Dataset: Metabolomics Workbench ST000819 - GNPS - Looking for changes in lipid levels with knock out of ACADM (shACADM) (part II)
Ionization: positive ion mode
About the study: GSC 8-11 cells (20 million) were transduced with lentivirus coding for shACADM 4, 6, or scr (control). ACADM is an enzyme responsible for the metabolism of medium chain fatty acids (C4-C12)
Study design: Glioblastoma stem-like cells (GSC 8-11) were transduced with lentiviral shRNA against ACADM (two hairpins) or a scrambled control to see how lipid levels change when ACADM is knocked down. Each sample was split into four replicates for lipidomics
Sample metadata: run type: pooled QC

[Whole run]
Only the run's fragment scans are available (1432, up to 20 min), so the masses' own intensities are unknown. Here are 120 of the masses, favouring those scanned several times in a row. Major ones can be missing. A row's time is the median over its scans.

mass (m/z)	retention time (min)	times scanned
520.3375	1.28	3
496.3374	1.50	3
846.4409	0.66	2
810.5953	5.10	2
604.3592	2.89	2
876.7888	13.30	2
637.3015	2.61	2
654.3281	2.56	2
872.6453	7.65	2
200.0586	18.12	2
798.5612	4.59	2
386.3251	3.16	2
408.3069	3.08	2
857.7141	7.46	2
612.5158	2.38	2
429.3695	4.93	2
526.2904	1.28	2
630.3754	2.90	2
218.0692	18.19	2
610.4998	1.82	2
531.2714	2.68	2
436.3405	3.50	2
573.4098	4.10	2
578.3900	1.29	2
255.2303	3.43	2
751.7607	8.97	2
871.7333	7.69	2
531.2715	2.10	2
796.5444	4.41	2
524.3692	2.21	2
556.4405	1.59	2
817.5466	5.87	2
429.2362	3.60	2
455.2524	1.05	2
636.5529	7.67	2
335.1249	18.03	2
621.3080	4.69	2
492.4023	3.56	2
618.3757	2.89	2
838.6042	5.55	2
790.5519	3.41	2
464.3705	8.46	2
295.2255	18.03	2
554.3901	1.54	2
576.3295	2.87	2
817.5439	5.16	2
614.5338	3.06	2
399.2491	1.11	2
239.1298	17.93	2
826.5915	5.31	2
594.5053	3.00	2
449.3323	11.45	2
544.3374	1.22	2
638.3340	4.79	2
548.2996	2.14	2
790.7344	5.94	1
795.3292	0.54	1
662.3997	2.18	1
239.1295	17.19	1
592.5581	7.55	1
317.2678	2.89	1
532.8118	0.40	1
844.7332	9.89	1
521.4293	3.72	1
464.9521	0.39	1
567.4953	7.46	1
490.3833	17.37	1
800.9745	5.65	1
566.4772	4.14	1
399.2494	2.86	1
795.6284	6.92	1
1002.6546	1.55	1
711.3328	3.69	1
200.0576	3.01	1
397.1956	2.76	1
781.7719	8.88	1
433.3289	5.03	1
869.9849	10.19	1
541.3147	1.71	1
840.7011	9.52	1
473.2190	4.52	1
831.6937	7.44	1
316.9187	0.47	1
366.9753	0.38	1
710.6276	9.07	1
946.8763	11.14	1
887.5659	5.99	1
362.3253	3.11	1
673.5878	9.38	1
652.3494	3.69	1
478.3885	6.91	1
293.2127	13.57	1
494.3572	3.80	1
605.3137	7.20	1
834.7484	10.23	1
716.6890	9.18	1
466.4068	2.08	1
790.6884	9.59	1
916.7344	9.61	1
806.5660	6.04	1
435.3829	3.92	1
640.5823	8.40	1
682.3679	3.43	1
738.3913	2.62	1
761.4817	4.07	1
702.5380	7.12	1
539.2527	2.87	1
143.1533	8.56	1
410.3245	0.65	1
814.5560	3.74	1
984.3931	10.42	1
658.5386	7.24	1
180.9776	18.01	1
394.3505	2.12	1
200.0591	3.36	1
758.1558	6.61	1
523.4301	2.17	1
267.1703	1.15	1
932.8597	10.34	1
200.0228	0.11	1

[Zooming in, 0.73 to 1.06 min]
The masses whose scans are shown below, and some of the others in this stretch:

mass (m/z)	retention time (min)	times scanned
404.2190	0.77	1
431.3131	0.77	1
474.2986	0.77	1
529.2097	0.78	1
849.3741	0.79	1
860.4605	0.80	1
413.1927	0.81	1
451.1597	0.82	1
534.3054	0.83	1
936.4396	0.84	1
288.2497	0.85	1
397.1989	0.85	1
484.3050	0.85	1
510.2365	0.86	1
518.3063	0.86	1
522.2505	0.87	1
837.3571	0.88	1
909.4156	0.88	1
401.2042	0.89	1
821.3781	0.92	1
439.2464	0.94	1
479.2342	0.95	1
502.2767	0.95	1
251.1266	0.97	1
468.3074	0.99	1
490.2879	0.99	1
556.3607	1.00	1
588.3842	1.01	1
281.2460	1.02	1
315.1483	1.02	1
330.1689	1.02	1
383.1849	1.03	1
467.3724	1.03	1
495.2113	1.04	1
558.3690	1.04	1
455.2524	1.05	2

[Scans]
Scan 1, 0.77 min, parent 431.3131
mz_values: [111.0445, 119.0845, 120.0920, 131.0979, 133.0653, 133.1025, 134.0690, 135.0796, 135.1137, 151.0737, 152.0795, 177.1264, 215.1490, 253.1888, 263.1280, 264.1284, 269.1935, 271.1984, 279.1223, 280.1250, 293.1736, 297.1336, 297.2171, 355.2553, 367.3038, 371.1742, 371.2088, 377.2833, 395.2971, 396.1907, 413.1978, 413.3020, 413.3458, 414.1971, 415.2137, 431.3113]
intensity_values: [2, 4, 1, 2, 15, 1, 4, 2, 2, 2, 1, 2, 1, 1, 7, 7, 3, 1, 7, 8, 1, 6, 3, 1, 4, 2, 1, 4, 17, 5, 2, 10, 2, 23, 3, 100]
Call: Precursor loses 3 H2O to 377.2833. Small ions: 111.0445 C6H7O2+. No formula scored well. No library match.

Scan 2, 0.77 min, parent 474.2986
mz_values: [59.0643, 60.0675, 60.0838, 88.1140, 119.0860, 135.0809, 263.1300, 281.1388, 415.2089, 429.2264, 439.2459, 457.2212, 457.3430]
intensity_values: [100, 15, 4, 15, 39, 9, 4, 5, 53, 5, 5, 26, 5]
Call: Small ions: 135.0809 C9H11O+, 119.0860 C9H11+. No formula scored well. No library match.

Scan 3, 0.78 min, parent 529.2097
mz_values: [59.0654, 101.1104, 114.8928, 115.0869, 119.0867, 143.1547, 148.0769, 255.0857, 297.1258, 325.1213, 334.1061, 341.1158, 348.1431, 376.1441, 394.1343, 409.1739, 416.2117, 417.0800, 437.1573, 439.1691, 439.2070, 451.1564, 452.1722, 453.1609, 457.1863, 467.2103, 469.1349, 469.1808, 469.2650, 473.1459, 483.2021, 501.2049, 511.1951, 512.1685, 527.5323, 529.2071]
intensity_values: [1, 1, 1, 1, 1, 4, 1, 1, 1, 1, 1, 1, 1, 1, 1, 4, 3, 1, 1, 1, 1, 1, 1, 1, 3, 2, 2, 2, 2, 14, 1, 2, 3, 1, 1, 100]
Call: Small ions: 143.1547 C8H19N2+, 115.0869 C5H11N2O+. No formula scored well. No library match.

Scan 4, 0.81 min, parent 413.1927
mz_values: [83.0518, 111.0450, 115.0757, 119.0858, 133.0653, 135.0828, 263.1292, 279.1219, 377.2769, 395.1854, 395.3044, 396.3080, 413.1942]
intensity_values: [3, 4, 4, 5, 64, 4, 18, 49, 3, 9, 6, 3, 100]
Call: Likely formula C24H28O6 ([M+H]+, ion C24H29O6+).
Peak formulas, by exact mass:
- 111.0450: C6H7O2+
- 115.0757: C6H11O2+
- 119.0858: C9H11+
- 133.0653: C9H9O+
- 263.1292: C15H19O4+
- 279.1219: C15H19O5+
- 395.1854: C24H27O5+ (loss of H2O)
- 413.1942: C24H29O6+ precursor

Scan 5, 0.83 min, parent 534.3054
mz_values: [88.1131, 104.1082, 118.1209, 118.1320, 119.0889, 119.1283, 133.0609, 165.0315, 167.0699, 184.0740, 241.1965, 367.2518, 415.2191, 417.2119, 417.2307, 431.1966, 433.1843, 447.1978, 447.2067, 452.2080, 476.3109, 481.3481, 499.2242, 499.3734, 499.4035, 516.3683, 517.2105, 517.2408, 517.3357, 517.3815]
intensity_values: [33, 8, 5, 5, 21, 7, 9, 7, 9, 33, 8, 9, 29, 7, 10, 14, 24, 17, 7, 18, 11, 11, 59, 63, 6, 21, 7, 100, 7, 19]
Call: Small ions: 119.1283 C4H15N4+, 88.1131 C5H14N+. No formula scored well. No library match.

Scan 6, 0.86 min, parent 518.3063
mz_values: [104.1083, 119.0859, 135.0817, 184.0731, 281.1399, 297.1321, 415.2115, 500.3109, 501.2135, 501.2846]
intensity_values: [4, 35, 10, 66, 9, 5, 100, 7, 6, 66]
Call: Precursor loses NH3 to 501.2846. Small ions: 119.0859 C9H11+. Formula candidates: C22H49NO10P+ 0.14. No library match.

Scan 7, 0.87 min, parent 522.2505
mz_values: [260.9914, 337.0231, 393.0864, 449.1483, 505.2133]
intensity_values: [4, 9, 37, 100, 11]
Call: Formula candidates: C27H40NO7S+ 0.14. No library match.

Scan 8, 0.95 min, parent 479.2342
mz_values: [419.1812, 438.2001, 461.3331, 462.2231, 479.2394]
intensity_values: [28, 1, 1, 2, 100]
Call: Formula candidates: C28H35N2O3S+ 0.40; C24H35N2O8+ 0.15. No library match.

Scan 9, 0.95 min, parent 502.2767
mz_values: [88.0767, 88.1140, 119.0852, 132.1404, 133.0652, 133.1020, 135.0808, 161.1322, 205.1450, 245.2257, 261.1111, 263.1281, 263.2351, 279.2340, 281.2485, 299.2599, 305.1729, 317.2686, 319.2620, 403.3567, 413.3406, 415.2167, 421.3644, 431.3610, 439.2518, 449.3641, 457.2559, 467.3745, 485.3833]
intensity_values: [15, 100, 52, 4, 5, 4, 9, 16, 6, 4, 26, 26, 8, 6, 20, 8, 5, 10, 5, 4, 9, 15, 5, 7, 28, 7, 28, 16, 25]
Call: Precursor loses CH3NO to 457.2559. Small ions: 161.1322 C12H17+, 119.0852 C9H11+, 88.0767 C4H10NO+. No formula scored well. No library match.

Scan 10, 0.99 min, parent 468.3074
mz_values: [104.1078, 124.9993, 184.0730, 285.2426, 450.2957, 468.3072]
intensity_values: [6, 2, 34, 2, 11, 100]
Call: LPC 14:0, C22H46NO7P, [M+H]+; lysophosphatidylcholine by its class-specific fragments.
Peak formulas, by exact mass:
- 104.1078: C5H14NO+
- 124.9993: C2H6O4P+
- 184.0730: C5H15NO4P+
- 285.2426: C17H33O3+
- 450.2957: C22H45NO6P+ (loss of H2O)
- 468.3072: C22H47NO7P+ precursor

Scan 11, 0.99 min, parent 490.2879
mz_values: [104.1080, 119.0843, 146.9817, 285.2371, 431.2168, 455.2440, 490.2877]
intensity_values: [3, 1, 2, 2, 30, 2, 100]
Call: Elutes with scan 10, and together they fit one molecule, C22H46NO7P, as [M+H]+ there and [M+Na]+ here. Tentative: LPC 14:0 (C22H46NO7P, [M+Na]+). Branching and the place of the chain on the backbone are not determined.
Peak formulas, by exact mass:
- 104.1080: C5H14NO+
- 146.9817: C2H5NaO4P+
- 431.2168: C19H37NaO7P+ (loss of C3H9N)
- 490.2877: C22H46NNaO7P+ precursor

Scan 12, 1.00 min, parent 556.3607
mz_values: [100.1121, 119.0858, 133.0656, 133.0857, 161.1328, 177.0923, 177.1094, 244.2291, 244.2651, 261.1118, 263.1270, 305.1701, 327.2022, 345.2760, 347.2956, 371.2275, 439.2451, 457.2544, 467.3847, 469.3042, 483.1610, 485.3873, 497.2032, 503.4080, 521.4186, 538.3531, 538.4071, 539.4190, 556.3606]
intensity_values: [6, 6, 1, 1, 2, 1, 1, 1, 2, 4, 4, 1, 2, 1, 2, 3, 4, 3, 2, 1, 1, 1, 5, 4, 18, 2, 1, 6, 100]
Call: Precursor loses H2O to 538.3531. Small ions: 161.1328 C12H17+, 119.0858 C9H11+, 100.1121 C6H14N+. No formula scored well. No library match.

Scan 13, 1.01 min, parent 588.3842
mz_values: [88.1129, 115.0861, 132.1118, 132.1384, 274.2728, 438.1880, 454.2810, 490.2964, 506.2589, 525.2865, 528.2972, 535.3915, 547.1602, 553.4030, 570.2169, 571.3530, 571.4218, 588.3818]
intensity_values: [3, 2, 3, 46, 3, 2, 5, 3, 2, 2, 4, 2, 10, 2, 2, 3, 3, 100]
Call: Small ions: 132.1384 C7H18NO+, 132.1118 C5H14N3O+, 88.1129 C5H14N+. No formula scored well. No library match.

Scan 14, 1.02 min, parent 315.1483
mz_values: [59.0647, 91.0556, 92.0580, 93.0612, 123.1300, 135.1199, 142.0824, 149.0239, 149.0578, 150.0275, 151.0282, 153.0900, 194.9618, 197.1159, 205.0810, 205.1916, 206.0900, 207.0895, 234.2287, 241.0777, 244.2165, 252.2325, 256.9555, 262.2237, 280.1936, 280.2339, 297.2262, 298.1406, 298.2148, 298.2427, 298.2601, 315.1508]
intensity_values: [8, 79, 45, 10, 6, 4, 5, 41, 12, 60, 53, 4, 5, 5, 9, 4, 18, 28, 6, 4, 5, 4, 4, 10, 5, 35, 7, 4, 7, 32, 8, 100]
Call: Best ion formula, uncertain: C19H21O4+. The selected precursor is its M+2 isotope peak.

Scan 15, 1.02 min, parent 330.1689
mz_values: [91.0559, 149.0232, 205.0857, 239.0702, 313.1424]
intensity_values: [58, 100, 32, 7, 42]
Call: Benzyl butyl phthalate, CCCCOC(=O)c1ccccc1C(=O)OCc1ccccc1 or a close isomer (C19H20O4, [M+NH4]+).
Peak formulas, by exact mass:
- 149.0232: C8H5O3+
- 205.0857: C12H13O3+
- 313.1424: C19H21O4+ (loss of NH3)

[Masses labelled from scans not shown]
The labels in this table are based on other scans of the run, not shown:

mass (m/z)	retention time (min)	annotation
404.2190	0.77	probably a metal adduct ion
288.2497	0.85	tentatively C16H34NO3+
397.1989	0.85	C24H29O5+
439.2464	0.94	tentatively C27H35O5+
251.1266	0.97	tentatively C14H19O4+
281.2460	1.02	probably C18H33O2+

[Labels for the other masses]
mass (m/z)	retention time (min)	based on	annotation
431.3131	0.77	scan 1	unknown
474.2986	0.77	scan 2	unknown
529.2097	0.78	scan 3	unknown
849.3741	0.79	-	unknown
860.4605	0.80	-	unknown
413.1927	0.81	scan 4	probably C24H28O6 [M+H]+
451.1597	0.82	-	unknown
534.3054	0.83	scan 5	unknown
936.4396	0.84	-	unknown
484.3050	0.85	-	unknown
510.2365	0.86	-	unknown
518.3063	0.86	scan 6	unknown
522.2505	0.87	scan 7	unknown
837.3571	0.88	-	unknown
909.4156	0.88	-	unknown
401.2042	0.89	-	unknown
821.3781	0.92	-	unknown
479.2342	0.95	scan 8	unknown
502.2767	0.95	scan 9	unknown
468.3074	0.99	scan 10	LPC 14:0, C22H46NO7P [M+H]+
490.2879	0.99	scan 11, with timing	probably [M+Na]+ of the molecule that gives 468.3074 (LPC 14:0)
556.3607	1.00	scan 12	unknown
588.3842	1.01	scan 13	unknown
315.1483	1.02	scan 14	perhaps an isotope peak of C19H21O4+
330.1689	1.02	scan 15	Benzyl butyl phthalate or an isomer, C19H20O4 [M+NH4]+, usually a lab contaminant
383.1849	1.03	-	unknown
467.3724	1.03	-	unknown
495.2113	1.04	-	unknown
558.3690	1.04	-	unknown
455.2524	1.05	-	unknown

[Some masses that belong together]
- At 0.99 min, 2 masses probably come from one molecule, LPC 14:0 (C22H46NO7P): 468.3074 [M+H]+ and 490.2879 [M+Na]+.